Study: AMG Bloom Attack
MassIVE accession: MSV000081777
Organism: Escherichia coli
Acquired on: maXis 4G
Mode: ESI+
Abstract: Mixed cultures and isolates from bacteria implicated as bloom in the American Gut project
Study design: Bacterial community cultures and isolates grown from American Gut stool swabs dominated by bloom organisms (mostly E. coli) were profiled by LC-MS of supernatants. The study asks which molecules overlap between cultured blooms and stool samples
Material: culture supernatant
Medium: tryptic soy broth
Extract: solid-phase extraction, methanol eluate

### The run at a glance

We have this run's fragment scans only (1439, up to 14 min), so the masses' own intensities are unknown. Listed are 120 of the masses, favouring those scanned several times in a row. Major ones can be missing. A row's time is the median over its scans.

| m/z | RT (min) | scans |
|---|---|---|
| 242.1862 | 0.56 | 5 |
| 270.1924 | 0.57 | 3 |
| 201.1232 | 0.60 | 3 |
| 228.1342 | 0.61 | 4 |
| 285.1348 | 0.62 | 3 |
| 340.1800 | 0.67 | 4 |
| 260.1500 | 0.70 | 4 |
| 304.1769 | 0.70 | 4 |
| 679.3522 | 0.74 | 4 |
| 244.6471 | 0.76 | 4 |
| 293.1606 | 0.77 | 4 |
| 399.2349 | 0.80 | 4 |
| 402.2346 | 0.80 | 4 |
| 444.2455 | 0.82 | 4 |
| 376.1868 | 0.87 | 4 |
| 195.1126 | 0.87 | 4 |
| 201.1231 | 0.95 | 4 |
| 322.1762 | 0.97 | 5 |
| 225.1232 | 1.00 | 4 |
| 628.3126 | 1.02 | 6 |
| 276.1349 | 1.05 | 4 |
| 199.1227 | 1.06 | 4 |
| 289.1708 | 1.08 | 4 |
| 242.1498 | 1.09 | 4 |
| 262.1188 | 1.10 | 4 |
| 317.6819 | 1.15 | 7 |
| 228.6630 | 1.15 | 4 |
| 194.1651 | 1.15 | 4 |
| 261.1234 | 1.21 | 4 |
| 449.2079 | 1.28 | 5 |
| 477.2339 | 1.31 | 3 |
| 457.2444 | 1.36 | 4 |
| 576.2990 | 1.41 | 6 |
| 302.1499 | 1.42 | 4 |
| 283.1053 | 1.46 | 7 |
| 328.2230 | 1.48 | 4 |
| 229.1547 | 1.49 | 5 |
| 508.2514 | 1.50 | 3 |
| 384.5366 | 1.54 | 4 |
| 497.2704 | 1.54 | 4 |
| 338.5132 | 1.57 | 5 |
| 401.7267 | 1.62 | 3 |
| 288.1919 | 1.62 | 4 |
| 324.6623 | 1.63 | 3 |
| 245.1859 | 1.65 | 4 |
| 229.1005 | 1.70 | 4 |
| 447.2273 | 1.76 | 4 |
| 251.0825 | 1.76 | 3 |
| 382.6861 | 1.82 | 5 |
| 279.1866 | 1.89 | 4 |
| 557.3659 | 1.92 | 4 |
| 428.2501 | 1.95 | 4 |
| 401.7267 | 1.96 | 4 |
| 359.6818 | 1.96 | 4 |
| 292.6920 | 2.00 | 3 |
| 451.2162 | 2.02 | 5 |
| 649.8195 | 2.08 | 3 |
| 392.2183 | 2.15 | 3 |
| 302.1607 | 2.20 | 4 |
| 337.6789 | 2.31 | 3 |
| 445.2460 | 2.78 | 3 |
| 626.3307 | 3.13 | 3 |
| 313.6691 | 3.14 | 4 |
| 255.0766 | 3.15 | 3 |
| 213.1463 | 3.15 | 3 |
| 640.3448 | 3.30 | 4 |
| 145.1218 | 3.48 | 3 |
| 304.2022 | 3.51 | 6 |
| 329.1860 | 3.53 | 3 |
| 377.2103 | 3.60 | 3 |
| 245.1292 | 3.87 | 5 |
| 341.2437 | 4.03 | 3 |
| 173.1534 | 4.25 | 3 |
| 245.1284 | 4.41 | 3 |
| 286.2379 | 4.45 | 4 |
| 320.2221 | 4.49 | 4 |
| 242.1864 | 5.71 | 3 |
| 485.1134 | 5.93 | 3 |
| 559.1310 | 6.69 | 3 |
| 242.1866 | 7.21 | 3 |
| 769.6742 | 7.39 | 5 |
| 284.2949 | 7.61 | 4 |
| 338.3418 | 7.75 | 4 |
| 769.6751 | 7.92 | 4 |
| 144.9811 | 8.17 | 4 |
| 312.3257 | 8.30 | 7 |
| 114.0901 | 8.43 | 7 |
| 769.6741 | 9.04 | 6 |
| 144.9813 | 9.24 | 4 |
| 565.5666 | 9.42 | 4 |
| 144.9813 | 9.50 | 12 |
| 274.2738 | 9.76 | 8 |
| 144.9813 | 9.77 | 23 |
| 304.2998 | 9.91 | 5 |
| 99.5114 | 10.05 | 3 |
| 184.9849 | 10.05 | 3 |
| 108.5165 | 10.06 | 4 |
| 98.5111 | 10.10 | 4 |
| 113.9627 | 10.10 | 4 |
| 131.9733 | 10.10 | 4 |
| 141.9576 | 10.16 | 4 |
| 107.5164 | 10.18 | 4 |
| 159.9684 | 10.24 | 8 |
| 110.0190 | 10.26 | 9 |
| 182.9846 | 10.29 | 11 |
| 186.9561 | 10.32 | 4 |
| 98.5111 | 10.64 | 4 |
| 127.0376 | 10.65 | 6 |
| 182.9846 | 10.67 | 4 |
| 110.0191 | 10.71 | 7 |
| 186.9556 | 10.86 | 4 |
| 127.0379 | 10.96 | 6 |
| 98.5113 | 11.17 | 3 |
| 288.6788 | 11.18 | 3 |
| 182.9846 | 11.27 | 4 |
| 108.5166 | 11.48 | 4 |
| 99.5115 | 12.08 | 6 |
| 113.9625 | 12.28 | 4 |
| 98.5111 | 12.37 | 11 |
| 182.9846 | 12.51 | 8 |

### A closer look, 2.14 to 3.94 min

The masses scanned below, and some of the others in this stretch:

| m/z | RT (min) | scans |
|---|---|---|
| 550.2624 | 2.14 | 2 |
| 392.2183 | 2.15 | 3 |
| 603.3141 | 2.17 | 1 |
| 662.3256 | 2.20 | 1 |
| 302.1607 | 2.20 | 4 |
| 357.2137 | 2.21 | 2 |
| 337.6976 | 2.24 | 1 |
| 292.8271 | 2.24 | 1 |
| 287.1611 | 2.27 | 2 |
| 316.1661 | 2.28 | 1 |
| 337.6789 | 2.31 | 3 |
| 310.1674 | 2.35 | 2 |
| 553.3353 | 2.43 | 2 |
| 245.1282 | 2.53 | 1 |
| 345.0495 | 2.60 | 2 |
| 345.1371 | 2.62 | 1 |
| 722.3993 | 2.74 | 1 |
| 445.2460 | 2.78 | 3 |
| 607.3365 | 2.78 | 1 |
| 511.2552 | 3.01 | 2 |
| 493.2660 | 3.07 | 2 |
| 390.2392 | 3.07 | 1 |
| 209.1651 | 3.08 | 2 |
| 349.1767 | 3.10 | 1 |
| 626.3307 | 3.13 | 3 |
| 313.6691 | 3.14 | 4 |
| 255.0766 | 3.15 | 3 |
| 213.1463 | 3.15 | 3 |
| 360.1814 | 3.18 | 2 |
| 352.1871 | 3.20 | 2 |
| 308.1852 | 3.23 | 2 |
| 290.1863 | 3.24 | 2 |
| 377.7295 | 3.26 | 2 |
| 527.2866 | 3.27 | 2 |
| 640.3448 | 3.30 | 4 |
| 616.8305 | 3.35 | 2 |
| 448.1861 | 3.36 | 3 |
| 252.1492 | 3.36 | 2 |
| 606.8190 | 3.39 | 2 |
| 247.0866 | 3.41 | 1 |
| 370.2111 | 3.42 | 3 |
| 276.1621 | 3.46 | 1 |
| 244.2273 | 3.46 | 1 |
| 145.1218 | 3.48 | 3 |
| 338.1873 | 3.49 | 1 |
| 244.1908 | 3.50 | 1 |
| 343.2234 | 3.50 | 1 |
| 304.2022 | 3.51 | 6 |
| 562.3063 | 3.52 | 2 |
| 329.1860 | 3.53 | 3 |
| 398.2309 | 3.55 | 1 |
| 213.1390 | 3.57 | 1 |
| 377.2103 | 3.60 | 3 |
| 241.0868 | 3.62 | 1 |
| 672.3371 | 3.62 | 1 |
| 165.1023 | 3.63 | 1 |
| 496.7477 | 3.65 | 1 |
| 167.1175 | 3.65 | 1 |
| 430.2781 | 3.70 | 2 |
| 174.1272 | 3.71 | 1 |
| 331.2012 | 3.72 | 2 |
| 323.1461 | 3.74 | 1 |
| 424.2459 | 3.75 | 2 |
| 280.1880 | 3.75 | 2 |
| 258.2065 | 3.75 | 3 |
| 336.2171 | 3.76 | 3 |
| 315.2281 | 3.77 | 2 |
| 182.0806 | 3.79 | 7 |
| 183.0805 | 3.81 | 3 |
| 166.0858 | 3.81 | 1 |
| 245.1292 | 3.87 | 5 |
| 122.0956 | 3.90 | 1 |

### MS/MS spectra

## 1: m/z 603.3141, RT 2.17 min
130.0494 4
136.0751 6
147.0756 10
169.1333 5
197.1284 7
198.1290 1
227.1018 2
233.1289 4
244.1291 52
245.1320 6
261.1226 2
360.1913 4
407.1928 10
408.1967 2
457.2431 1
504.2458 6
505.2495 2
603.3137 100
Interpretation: [M+H]+ of C29H42N6O8; probably CC(C)C(N)C(=O)N1CCCC1C(=O)NC(Cc1ccc(O)cc1)C(=O)N1CCCC1C(=O)NC(CCC(N)=O)C(=O)O or a near isomer. Confidence 0.77. Class: Polypeptides.
Peaks:
130.0494 C5H8NO3+
136.0751 C8H10NO+
147.0756 C5H11N2O3+
169.1333 C9H17N2O+
197.1284 C10H17N2O2+
244.1291 C10H18N3O4+
603.3137 C29H43N6O8+ (precursor)

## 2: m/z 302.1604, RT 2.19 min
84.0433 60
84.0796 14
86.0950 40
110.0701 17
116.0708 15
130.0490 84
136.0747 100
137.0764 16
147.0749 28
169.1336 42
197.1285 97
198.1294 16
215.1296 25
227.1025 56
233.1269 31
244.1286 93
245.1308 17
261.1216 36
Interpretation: By mass alone: 116.0708 C5H10NO2+, 86.0950 C5H12N+, 84.0796 C5H10N+.

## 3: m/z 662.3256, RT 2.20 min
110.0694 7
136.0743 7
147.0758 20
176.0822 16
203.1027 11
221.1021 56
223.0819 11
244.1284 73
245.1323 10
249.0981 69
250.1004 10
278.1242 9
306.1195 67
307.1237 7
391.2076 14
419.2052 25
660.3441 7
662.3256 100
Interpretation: Likely formula C29H43N9O9 ([M+H]+, ion C29H44N9O9+). Confidence 0.89. Class: Polypeptides. This scan alone may not settle the call.
Peaks:
110.0694 C5H8N3+
136.0743 C8H10NO+
147.0758 C5H11N2O3+
662.3256 C29H44N9O9+ (precursor)
Structure candidates for C29H43N9O9 [M+H]+, most likely first:
0.09 CC(C)CC(NC(=O)CNC(=O)C(Cc1cnc[nH]1)NC(=O)C1CCC(=O)N1)C(=O)N1CCCC1C(=O)NC(CCC(N)=O)C(=O)O (in silico)
0.07 CCC(C)C(NC(=O)CNC(=O)C(Cc1cnc[nH]1)NC(=O)C1CCC(=O)N1)C(=O)N1CCCC1C(=O)NC(CCC(N)=O)C(=O)O (in silico)
0.84 none of these

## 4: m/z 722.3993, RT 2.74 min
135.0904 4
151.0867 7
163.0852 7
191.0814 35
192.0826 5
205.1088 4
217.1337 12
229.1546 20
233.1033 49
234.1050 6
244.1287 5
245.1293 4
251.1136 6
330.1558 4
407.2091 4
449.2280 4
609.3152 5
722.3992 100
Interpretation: Formula candidates: C40H56N3O9+, score 0.08.

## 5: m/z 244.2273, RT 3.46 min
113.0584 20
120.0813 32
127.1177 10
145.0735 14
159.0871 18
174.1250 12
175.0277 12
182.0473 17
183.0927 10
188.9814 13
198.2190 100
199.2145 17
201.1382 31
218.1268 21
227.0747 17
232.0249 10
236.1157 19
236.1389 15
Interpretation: Ion formula probably C14H30NO2+.

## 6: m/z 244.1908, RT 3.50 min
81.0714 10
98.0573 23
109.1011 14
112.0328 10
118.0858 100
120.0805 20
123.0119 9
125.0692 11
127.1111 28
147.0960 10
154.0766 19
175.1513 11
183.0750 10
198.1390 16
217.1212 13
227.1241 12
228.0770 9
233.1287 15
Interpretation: Likely formula C13H25NO3 ([M+H]+, ion C13H26NO3+). Confidence 0.92. Class: Carboxylic acids and derivatives.
Peaks:
109.1011 C8H13+
118.0858 C5H12NO2+
120.0805 C8H10N+
127.1111 C8H15O+

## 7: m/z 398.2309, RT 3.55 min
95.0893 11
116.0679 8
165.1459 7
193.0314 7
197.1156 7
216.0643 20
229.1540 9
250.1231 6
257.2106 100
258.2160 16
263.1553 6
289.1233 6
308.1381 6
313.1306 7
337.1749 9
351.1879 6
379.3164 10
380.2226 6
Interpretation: Level 3: LPE 12:0 | C17H36NO7P | [M+H]+.
Peaks:
197.1156 C11H17O3+
257.2106 C15H29O3+
337.1749 C15H30O6P+ loss of C2H7NO
351.1879 C16H32O6P+ loss of CH5NO

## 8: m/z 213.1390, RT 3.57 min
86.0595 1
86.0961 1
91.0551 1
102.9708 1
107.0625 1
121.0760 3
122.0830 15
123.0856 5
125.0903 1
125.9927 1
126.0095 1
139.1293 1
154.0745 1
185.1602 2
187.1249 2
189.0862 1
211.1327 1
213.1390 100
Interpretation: Likely formula C14H16N2 ([M+H]+, ion C14H17N2+). Confidence 0.96.
Peaks:
86.0961 C5H12N+
91.0551 C7H7+
121.0760 C7H9N2+ loss of C7H8

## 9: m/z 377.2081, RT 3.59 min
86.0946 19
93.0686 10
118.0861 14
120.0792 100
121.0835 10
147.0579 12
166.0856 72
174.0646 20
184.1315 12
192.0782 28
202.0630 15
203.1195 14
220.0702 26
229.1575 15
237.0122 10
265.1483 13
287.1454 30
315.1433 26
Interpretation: Ion formula probably C20H29N2O5+. This scan alone may not settle the call. Confidence 0.73.
Peaks:
86.0946 C5H12N+
93.0686 C7H9+
118.0861 C5H12NO2+
120.0792 C8H10N+
166.0856 C9H12NO2+
184.1315 C10H18NO2+
192.0782 C14H10N+
202.0630 C15H8N+
229.1575 C16H21O+

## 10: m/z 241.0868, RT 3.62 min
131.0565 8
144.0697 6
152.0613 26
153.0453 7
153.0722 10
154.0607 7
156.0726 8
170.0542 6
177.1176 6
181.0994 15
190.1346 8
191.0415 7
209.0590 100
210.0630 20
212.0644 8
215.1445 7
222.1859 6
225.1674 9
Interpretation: Likely formula C15H12O3 ([M+H]+, ion C15H13O3+). Confidence 0.91.
Peaks:
209.0590 C14H9O2+ loss of CH4O
Structure candidates for C15H12O3 [M+H]+, most likely first:
0.21 Methyl 2-benzoylbenzoate, COC(=O)c1ccccc1C(=O)c1ccccc1
0.06 methyl 2H-benzo[f]isochromene-7-carboxylate, COC(=O)c1cccc2c3c(ccc12)=COCC=3
0.73 none of these

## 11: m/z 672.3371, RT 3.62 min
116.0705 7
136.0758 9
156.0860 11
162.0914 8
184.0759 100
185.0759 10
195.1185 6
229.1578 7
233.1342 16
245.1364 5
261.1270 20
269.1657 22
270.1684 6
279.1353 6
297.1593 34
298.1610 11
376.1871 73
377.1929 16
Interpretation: By mass alone: 116.0705 C5H10NO2+.

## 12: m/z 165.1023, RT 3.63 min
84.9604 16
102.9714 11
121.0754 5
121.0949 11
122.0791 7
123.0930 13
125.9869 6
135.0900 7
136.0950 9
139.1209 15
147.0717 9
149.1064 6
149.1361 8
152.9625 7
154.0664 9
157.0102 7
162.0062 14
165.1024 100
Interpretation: Ion formula probably C9H13N2O+. This scan alone may not settle the call.

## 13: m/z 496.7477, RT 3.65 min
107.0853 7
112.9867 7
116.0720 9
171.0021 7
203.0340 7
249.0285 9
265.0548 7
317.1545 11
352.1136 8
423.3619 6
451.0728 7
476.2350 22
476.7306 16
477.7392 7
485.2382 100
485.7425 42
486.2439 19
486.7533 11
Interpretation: By mass alone: 107.0853 C8H11+.

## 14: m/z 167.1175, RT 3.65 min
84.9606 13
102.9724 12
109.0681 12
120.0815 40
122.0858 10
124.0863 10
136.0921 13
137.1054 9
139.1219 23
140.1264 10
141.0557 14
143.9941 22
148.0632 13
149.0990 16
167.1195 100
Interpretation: Precursor loses CO to 139.1219, CH2O to 137.1054.

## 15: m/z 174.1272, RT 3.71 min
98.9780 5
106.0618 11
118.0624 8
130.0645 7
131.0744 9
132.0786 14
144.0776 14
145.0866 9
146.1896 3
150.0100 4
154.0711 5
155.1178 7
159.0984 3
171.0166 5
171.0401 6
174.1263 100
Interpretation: Likely formula C12H15N ([M+H]+, ion C12H16N+).

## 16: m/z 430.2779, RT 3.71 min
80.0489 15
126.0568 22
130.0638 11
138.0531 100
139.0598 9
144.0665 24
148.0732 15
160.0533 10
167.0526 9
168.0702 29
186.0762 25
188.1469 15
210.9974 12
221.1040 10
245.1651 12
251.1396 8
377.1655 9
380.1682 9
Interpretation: Composition C22H40NO7+; not identified further. Confidence 0.97. Class: Organooxygen compounds. This scan alone may not settle the call.
Peaks:
80.0489 C5H6N+
130.0638 C9H8N+
138.0531 C7H8NO2+
139.0598 C4H11O5+
167.0526 C5H11O6+
186.0762 C8H12NO4+

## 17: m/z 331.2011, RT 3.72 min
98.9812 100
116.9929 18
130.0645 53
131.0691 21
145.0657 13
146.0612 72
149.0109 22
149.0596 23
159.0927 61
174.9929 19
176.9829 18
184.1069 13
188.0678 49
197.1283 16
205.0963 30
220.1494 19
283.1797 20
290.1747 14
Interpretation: Composition C19H27N2O3+; not identified further.

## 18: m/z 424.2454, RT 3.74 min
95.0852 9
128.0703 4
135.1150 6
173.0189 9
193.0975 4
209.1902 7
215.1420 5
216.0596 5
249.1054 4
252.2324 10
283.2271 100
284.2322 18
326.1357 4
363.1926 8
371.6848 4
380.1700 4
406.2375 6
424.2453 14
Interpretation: LPE 14:1, C19H38NO7P, [M+H]+; lysophosphatidylethanolamine by its class-specific fragments.
Peaks:
95.0852 C7H11+
135.1150 C10H15+
173.0189 C3H10O6P+
193.0975 C8H18O3P+
209.1902 C14H25O+
215.1420 C15H19O+
252.2324 C16H30NO+
283.2271 C17H31O3+
326.1357 C12H25NO7P+ loss of C7H14
363.1926 C17H32O6P+ loss of C2H7NO
424.2453 C19H39NO7P+ (precursor)

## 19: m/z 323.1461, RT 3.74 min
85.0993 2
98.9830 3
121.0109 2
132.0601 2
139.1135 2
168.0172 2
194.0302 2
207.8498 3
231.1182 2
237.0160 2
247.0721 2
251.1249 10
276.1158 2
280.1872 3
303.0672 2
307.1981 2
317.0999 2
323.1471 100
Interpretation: By mass alone: 85.0993 C6H13+.

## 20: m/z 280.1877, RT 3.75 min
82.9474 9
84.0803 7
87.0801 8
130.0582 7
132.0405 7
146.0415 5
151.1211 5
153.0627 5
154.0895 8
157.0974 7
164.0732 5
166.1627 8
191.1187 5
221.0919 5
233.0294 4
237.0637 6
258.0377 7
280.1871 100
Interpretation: Ion formula probably C14H27NNaO3+. Another ion of the same compound would help confirm this.

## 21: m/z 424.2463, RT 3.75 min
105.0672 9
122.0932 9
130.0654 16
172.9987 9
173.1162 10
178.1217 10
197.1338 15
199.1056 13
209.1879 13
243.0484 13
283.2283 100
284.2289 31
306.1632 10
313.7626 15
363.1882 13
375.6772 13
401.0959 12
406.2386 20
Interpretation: Fragments are those of a lysophosphatidylethanolamine. Mass fits LPE 14:1, C19H38NO7P, as [M+H]+.
Peaks:
130.0654 C9H8N+
172.9987 C6H6O4P+
173.1162 C9H17O3+
178.1217 C11H16NO+
209.1879 C14H25O+
363.1882 C17H32O6P+ loss of C2H7NO

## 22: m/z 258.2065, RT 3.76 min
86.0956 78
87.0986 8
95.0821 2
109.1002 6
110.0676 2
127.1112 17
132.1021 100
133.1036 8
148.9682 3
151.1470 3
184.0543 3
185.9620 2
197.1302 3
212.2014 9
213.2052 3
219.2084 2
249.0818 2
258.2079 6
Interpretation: Likely formula C14H27NO3 ([M+H]+, ion C14H28NO3+). Confidence 0.98. Class: Carboxylic acids and derivatives.
Peaks:
86.0956 C5H12N+
109.1002 C8H13+
127.1112 C8H15O+
132.1021 C6H14NO2+
212.2014 C13H26NO+ loss of CH2O2
258.2079 C14H28NO3+ (precursor)
Structure candidates for C14H27NO3 [M+H]+, most likely first:
0.14 Leu-C8:0, CCCCCCCC(=O)NC(CC(C)C)C(=O)O
0.06 3-methyl-2-(octanoylamino)pentanoic acid, CCCCCCCC(=O)NC(C(=O)O)C(C)CC (in silico)
0.80 none of these

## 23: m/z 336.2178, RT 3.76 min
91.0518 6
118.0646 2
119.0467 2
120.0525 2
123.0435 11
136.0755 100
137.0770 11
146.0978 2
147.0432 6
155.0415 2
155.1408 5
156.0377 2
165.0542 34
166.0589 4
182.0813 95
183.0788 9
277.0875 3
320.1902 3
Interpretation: [M+H]+ of C19H29NO4. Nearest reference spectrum C10:0 N-Acyl Tyrosine, CCCCCCCCCC(=O)NC(Cc1ccc(O)cc1)C(=O)O; the fit is partial, so an isomer is as likely. Class: Organic acids and derivatives / Carboxylic acids and derivatives.
Peaks:
123.0435 C7H7O2+
136.0755 C8H10NO+
147.0432 C9H7O2+
155.1408 C10H19O+
165.0542 C9H9O3+
182.0813 C9H12NO3+

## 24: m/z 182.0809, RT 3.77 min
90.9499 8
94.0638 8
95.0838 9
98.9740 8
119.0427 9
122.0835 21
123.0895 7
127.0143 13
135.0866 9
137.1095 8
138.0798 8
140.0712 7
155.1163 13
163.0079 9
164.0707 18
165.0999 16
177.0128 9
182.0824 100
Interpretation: By mass alone: 140.0712 C7H10NO2+.

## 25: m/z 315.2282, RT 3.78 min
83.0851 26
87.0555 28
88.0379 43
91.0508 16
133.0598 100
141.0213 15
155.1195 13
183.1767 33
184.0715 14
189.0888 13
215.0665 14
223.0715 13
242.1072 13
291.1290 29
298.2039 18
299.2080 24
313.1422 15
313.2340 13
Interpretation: [M+H]+ of C16H30N2O4; a weak lead is Asn-C12:0, CCCCCCCCCCCC(=O)NC(CC(N)=O)C(=O)O or something close to it. Confidence 0.63. Class: Carboxylic acids and derivatives.
Peaks:
83.0851 C6H11+
87.0555 C3H7N2O+
88.0379 C3H6NO2+
91.0508 C2H7N2O2+
133.0598 C4H9N2O3+
Structure candidates for C16H30N2O4 [M+H]+, most likely first:
0.20 Asn-C12:0, CCCCCCCCCCCC(=O)NC(CC(N)=O)C(=O)O
0.05 4-amino-3-(dodecanoylamino)-4-oxobutanoic acid, CCCCCCCCCCCC(=O)NC(CC(=O)O)C(N)=O
0.75 none of these

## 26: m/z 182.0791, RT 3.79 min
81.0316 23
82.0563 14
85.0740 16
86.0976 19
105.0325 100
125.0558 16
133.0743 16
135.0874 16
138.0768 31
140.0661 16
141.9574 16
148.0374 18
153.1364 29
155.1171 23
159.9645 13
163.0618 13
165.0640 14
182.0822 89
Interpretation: By mass alone: 86.0976 C5H12N+.

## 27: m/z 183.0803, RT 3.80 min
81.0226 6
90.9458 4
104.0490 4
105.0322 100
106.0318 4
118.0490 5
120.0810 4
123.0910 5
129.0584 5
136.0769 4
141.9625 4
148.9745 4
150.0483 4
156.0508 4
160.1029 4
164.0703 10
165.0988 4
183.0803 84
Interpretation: [M+H]+ of C13H10O; best candidate, uncertain: Benzophenone, O=C(c1ccccc1)c1ccccc1. Confidence 0.57.
Peaks:
105.0322 C7H5O+ loss of C6H6
183.0803 C13H11O+ (precursor)
Structure candidates for C13H10O [M+H]+, most likely first:
0.57 Benzophenone, O=C(c1ccccc1)c1ccccc1
0.03 Atractylodin, CC=CC#CC#CC=Cc1ccco1
0.40 none of these

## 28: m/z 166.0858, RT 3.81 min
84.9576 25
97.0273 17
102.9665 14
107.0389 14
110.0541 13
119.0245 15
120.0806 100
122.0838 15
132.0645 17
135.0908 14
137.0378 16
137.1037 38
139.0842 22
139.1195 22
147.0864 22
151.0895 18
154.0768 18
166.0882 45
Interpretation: Likely formula C9H11NO2 ([M+H]+, ion C9H12NO2+).

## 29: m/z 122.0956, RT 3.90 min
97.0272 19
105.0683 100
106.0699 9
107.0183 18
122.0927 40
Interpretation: Composition C8H12N+; not identified further. This scan alone may not settle the call. Confidence 0.98.
Peaks:
105.0683 C8H9+ loss of NH3

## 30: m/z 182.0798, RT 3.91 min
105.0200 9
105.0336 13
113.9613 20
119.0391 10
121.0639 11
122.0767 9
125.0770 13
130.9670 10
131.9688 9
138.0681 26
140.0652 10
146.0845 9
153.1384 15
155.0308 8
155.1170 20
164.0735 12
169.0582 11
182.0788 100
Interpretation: Composition C9H12NO3+; not identified further. This scan alone may not settle the call.

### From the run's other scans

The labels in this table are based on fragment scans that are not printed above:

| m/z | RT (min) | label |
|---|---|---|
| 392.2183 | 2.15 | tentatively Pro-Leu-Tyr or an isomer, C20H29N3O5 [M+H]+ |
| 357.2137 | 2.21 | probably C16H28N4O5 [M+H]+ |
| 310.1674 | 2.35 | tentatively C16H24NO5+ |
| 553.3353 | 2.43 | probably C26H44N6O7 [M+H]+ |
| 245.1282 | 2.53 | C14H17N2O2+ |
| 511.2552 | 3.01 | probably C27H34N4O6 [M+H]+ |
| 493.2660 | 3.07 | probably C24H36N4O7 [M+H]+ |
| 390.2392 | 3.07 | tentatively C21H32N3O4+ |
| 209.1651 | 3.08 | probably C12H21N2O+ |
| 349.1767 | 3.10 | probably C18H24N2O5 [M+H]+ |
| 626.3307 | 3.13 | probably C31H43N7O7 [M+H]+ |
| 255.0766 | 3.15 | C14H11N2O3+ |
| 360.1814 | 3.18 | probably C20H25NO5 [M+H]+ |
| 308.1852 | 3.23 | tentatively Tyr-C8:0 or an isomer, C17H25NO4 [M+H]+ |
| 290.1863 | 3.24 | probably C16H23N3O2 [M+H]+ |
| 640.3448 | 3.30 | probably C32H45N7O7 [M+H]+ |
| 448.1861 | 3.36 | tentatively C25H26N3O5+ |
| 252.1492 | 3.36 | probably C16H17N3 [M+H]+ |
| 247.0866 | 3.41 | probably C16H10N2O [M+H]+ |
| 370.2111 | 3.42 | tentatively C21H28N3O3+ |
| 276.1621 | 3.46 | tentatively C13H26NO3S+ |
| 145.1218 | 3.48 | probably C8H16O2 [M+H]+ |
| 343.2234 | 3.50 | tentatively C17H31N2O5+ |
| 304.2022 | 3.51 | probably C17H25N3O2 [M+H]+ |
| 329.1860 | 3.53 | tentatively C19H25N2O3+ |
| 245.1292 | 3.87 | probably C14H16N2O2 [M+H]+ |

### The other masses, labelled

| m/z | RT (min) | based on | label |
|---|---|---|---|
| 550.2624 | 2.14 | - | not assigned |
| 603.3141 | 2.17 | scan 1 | likely CC(C)C(N)C(=O)N1CCCC1C(=O)NC(Cc1ccc(O)cc1)C(=O)N1CCCC1C(=O)NC(CCC(N)=O)C(=O)O or an isomer, C29H42N6O8 [M+H]+ |
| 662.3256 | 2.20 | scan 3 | probably C29H43N9O9 [M+H]+ |
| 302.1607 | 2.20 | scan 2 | not assigned |
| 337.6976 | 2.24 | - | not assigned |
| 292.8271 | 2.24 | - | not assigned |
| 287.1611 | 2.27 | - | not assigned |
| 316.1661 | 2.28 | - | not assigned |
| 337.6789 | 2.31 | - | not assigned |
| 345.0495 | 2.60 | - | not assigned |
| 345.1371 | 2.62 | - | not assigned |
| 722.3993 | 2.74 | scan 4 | not assigned |
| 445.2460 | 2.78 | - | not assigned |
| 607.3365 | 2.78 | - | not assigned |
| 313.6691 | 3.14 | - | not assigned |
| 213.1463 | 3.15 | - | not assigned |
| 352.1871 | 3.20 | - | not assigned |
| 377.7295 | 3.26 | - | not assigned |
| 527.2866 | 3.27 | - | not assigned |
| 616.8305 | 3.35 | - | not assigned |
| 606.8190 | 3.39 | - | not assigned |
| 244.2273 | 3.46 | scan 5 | tentatively C14H30NO2+ |
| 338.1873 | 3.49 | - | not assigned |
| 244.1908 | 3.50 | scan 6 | probably C13H25NO3 [M+H]+ |
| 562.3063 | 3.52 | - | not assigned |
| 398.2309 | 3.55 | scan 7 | LPE 12:0, C17H36NO7P [M+H]+ |
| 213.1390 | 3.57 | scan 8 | probably C14H16N2 [M+H]+ |
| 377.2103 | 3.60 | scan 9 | tentatively C20H29N2O5+ |
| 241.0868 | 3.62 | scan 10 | probably C15H12O3 [M+H]+ |
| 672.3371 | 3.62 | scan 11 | not assigned |
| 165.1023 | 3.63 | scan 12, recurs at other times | tentatively C9H13N2O+ (perhaps background, or a peak's tail) |
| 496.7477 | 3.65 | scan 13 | not assigned |
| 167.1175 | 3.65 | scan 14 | not assigned |
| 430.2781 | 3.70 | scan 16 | probably C22H40NO7+ |
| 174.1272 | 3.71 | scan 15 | probably C12H15N [M+H]+ |
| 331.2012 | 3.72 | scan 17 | probably C19H27N2O3+ |
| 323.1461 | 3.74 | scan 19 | not assigned |
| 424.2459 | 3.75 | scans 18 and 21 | LPE 14:1, C19H38NO7P [M+H]+ |
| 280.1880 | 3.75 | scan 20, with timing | probably [M+Na]+ of the molecule that gives 258.2065 (C14H27NO3) |
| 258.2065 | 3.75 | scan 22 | probably C14H27NO3 [M+H]+ |
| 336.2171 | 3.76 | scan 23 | tentatively C10:0 N-Acyl Tyrosine or an isomer, C19H29NO4 [M+H]+ |
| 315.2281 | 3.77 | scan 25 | tentatively Asn-C12:0 or an isomer, C16H30N2O4 [M+H]+ |
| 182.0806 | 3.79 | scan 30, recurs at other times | probably C9H12NO3+ (perhaps background, or a peak's tail) |
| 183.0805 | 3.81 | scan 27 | tentatively Benzophenone, C13H10O [M+H]+, usually a lab contaminant |
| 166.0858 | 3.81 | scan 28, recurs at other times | probably C9H11NO2 [M+H]+ (perhaps background, or a peak's tail) |
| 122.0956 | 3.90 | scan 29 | probably C8H12N+ |

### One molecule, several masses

- At 3.75 min, 2 masses probably come from one molecule, C14H27NO3: 258.2065 [M+H]+ and 280.1880 [M+Na]+.